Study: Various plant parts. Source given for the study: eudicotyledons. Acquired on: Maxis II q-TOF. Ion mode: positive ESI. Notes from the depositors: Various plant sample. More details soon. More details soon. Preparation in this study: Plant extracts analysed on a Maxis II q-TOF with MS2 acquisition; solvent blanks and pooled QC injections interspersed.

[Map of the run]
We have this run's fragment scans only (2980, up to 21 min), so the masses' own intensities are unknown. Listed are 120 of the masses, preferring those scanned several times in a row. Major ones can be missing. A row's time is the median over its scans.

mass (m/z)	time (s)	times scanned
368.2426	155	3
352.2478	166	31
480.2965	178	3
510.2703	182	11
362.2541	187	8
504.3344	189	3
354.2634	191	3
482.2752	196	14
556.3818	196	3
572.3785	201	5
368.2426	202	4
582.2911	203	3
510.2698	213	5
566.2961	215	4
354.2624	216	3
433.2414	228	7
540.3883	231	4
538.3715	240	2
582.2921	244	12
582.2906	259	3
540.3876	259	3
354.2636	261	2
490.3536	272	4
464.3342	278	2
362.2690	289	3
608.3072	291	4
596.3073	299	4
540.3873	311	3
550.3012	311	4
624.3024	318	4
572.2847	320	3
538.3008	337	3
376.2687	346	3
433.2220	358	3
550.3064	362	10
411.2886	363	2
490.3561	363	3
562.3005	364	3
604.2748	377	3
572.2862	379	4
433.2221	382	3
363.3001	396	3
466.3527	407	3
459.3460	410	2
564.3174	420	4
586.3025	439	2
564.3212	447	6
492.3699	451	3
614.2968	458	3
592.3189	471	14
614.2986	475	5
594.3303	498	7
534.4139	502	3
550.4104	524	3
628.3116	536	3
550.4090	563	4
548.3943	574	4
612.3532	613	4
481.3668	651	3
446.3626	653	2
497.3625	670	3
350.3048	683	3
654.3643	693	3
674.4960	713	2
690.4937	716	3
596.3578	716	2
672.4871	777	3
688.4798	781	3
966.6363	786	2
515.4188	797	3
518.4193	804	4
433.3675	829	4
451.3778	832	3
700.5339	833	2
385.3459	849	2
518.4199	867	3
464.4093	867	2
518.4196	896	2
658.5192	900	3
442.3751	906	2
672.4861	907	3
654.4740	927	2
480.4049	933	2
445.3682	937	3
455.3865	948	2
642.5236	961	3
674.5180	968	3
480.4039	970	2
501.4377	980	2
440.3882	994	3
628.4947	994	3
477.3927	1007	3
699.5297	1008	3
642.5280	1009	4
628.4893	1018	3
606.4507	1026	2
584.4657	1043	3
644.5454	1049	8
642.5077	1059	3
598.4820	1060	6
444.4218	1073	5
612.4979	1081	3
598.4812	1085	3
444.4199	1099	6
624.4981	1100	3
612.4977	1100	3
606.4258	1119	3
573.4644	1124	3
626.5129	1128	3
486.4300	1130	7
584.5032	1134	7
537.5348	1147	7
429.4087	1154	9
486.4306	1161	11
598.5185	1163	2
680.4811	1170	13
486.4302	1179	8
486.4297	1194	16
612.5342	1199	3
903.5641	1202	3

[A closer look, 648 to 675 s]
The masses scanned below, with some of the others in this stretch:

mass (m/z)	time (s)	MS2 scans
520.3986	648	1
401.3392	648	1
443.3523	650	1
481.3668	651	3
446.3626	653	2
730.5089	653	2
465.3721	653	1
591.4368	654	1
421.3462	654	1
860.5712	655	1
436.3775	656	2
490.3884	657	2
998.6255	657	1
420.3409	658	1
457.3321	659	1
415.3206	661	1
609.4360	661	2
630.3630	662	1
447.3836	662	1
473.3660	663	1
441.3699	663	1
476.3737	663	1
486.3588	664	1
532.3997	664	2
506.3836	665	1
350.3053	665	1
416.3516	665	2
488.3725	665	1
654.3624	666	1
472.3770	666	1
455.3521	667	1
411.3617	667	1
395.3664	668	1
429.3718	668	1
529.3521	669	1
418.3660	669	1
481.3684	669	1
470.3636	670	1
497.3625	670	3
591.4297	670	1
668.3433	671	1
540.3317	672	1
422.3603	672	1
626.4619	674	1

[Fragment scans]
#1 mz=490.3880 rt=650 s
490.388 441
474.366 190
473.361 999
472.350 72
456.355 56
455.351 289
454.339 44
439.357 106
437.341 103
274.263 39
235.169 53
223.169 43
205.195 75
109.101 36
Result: Likely formula C30H48O4 ([M+NH4]+, ion C30H52NO4+).

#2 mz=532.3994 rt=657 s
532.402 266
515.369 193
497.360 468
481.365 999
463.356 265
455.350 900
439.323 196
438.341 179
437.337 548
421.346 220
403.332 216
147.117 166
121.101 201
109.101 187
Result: Likely formula C32H50O5 ([M+NH4]+, ion C32H54NO5+).

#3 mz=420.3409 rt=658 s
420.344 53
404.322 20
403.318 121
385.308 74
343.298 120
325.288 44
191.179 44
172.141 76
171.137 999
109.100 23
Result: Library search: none. Candidate ion formulas, none certain: C21H46N3O5+, score 0.43.

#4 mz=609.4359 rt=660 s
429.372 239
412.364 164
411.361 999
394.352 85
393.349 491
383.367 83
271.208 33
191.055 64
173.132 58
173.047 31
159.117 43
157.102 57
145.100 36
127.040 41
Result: Likely formula C35H60O8 ([M+H]+, ion C35H61O8+). Likely class: Steroids and steroid derivatives.

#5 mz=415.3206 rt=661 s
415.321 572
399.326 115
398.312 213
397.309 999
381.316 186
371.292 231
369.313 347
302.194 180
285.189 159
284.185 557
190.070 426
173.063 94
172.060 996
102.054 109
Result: Tentative composition C27H43O3+. Much of the strong signal is not assigned to this ion.

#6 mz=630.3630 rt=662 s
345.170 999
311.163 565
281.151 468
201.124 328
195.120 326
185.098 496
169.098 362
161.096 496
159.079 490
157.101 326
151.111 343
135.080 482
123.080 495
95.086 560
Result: Ion formula C35H52NO9+; adduct and structure open. Likely class: Prenol lipids. A better scan would help confirm this.

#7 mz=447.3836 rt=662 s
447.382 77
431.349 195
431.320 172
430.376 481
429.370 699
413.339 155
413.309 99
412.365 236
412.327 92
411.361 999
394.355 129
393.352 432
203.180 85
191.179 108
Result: Peaks explained: 429.370 C29H49O2+, 411.361 C29H47O+. Ion formula C29H51O3+; adduct and structure open. Likely class: Steroids and steroid derivatives.

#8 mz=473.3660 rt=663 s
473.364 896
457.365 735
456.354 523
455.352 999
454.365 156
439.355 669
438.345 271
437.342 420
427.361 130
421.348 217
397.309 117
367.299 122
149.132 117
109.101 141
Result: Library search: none. Candidate ion formulas, none certain: C30H49O4+, score 0.80. Under C30H49O4+: assigned product ions: 455.352 C30H47O3+, 437.342 C30H45O2+. Losses from the precursor: H2O to 455.352, 2 H2O to 437.342, CH2O2 to 427.361.

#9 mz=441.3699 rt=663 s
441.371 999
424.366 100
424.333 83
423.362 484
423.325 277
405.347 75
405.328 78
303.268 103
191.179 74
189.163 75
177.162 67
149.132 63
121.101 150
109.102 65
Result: Likely formula C30H48O2 ([M+H]+, ion C30H49O2+). Likely class: Prenol lipids.

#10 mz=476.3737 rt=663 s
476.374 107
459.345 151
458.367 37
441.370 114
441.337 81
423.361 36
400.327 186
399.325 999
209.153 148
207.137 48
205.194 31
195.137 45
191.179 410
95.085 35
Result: Likely formula C29H46O4 ([M+NH4]+, ion C29H50NO4+).
Ranked candidates for C29H46O4 [M+NH4]+: 0.27 Cabraleahydroxylactone acetate, CC(=O)OC1CCC2(C)C(CCC3(C)C2CCC2C(C4(C)CCC(=O)O4)CCC23C)C1(C)C | 0.73 none of these

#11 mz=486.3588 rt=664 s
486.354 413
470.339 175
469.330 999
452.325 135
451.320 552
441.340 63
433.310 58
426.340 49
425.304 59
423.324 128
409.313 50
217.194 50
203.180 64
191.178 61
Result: Likely formula C30H44O4 ([M+NH4]+, ion C30H48NO4+).

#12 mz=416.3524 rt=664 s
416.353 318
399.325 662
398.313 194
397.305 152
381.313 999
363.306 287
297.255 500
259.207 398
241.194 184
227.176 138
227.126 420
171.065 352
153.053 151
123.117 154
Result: Likely formula C27H42O2 ([M+NH4]+, ion C27H46NO2+).

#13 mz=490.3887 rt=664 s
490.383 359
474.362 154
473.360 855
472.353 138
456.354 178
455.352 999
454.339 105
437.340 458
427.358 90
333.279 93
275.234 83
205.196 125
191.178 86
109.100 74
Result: Likely formula C30H48O4 ([M+NH4]+, ion C30H52NO4+).

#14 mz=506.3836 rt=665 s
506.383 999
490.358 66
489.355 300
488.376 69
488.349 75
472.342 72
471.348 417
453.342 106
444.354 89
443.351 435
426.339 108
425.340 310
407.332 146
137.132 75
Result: Assigned ions: 471.348 C30H47O4+, 443.351 C29H47O3+. Ion formula C30H52NO5+; adduct and structure open.

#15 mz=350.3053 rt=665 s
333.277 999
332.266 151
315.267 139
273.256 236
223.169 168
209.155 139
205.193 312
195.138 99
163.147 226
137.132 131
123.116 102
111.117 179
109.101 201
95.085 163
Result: Ion formula C22H40NO2+; adduct and structure open.

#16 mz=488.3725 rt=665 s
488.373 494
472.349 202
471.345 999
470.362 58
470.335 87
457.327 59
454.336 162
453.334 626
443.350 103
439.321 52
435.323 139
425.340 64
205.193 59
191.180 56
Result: Likely formula C30H46O4 ([M+NH4]+, ion C30H50NO4+).

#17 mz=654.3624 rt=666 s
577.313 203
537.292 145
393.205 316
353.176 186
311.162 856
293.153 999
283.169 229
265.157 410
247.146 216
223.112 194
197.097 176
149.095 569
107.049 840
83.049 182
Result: Likely formula C37H48O9 ([M+NH4]+, ion C37H52NO9+). Likely class: Prenol lipids.

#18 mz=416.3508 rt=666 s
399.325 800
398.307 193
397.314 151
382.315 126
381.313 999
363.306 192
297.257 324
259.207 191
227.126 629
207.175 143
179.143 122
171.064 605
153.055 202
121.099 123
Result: Likely formula C27H42O2 ([M+NH4]+, ion C27H46NO2+).

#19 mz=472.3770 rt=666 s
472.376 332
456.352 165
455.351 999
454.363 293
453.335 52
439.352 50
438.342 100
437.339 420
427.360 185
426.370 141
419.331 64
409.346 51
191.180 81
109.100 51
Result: Ion formula C30H50NO3+; adduct and structure open.

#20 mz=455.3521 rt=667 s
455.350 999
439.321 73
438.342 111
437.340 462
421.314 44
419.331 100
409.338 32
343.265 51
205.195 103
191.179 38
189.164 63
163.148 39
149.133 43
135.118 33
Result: Assigned ions: 437.340 C30H45O2+, 205.195 C15H25+. Likely formula C30H46O3 ([M+H]+, ion C30H47O3+).

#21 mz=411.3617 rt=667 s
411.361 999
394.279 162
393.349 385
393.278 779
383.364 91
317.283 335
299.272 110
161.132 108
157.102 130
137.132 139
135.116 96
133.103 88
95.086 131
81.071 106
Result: Tentative composition C29H47O+.
Ranked candidates for C29H46O [M+H]+: 0.04 5-Dehydroavenasterol, CC=C(CCC(C)C1CCC2C3=CC=C4CC(O)CCC4(C)C3CCC21C)C(C)C | 0.04 C=C(C(C)C)C1CC1C(C)C1CCC2C3CC=C4CC(O)CCC4(C)C3CCC12C | 0.03 C=CC(CCC(C)C1CCC2C3CC=C4CC(O)CCC4(C)C3CCC12C)=C(C)C | 0.89 none of these

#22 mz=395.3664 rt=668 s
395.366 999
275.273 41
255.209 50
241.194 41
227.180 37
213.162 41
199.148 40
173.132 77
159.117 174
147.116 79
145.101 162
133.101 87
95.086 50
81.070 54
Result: Fragment formulas: 159.117 C12H15+, 147.116 C11H15+, 145.101 C11H13+, 133.101 C10H13+. Tentative composition C29H47+. Likely class: Steroids and steroid derivatives.
Ranked candidates: 0.19 Ikshusterol, CCC(CCC(C)C1CCC2C3C(O)C=C4CC(O)CCC4(C)C3CCC12C)C(C)C as [M+H-2H2O]+ | 0.04 Stigmast-4-ene-3,6-diol, CCC(CCC(C)C1CCC2C3CC(O)C4=CC(O)CCC4(C)C3CCC12C)C(C)C as [M+H-2H2O]+ | 0.04 CCC(CCC(C)C1CCC2C3C=CC4=CC=CCC4(C)C3CCC12C)C(C)C as [M+H]+ | 0.73 none of these

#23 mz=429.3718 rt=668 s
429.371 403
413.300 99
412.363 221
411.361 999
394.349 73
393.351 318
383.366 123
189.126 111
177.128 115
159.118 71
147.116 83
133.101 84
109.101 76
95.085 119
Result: Fragments: 411.361 C29H47O+, 393.351 C29H45+, 383.366 C28H47+, 189.126 C13H17O+, 177.128 C12H17O+, 95.085 C7H11+. Ion formula C29H49O2+; adduct and structure open.

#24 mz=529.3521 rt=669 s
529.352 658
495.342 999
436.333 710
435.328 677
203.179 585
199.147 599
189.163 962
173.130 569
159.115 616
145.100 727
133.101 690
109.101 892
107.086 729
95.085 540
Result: Tentative composition C32H49O6+.

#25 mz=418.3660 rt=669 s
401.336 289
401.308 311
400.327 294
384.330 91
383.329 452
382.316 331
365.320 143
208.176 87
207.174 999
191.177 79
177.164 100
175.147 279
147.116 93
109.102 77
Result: Tentative composition C27H48NO2+.
Ranked candidates for C27H44O2 [M+NH4]+: 0.23 alfacalcidol, C=C1C(=CC=C2CCCC3(C)C2CCC3C(C)CCCC(C)C)CC(O)CC1O | 0.14 Calcidiol, C=C1CCC(O)CC1=CC=C1CCCC2(C)C1CCC2C(C)CCCC(C)(C)O | 0.04 25-epoxycholesterol, CC(CCC1OC1(C)C)C1CCC2C3CC=C4CC(O)CCC4(C)C3CCC12C | 0.59 none of these

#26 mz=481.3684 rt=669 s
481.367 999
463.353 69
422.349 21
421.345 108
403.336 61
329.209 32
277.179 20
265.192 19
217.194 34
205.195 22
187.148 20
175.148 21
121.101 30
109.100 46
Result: Ion formula C32H49O3+; adduct and structure open.

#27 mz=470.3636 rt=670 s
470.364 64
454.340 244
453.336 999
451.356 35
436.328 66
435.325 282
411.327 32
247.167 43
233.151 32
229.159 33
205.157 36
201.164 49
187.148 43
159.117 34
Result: Ion formula C30H48NO3+; adduct and structure open.

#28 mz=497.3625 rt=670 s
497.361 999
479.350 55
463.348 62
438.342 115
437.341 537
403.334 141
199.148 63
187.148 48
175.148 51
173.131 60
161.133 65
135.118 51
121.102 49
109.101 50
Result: Ion formula C32H49O4+; adduct and structure open.

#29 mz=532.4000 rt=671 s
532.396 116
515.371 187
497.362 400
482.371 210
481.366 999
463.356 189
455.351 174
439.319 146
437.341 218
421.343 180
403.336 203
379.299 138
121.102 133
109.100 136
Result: Likely formula C32H50O5 ([M+NH4]+, ion C32H54NO5+).

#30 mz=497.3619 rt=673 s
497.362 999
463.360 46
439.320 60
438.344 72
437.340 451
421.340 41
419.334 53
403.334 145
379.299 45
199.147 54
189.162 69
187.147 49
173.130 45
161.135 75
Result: Peaks explained: 439.320 C29H43O3+, 437.340 C30H45O2+, 403.334 C30H43+, 199.147 C15H19+. Ion formula C32H49O4+; adduct and structure open.

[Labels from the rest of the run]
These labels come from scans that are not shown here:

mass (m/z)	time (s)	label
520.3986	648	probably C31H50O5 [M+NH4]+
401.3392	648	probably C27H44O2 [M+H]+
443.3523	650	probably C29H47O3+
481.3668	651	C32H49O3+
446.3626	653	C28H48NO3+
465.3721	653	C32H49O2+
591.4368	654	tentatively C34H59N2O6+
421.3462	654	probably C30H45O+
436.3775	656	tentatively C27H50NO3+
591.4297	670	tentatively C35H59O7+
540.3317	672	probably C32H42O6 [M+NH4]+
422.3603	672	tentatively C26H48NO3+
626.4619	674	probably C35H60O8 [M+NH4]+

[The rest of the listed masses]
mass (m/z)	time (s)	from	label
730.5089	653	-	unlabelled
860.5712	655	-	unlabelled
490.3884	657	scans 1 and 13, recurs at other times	probably C30H48O4 [M+NH4]+ (perhaps background, or a peak's tail)
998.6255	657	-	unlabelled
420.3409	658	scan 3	unlabelled
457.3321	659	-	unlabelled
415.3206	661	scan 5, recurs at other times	tentatively C27H43O3+ (the spectrum may be mixed) (perhaps background, or a peak's tail)
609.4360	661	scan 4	probably C35H60O8 [M+H]+
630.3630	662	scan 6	probably C35H52NO9+
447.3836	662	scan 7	C29H51O3+
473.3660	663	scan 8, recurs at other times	unlabelled (perhaps background, or a peak's tail)
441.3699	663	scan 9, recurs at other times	probably C30H48O2 [M+H]+ (perhaps background, or a peak's tail)
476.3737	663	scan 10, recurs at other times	probably C29H46O4 [M+NH4]+ (perhaps background, or a peak's tail)
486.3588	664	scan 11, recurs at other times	probably C30H44O4 [M+NH4]+ (perhaps background, or a peak's tail)
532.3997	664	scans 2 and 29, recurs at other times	probably C32H50O5 [M+NH4]+ (perhaps background, or a peak's tail)
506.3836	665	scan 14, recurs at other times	C30H52NO5+ (perhaps background, or a peak's tail)
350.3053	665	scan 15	C22H40NO2+
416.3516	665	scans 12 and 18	probably C27H42O2 [M+NH4]+
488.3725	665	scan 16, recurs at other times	probably C30H46O4 [M+NH4]+ (perhaps background, or a peak's tail)
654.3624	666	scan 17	probably C37H48O9 [M+NH4]+
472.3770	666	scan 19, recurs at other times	C30H50NO3+ (perhaps background, or a peak's tail)
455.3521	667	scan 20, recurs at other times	probably C30H46O3 [M+H]+ (perhaps background, or a peak's tail)
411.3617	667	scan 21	tentatively C29H47O+
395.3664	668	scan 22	tentatively C29H47+
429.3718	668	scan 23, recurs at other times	C29H49O2+ (perhaps background, or a peak's tail)
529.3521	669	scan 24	tentatively C32H49O6+
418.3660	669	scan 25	tentatively C27H48NO2+
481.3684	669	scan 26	C32H49O3+
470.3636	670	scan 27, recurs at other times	C30H48NO3+ (perhaps background, or a peak's tail)
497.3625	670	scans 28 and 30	C32H49O4+
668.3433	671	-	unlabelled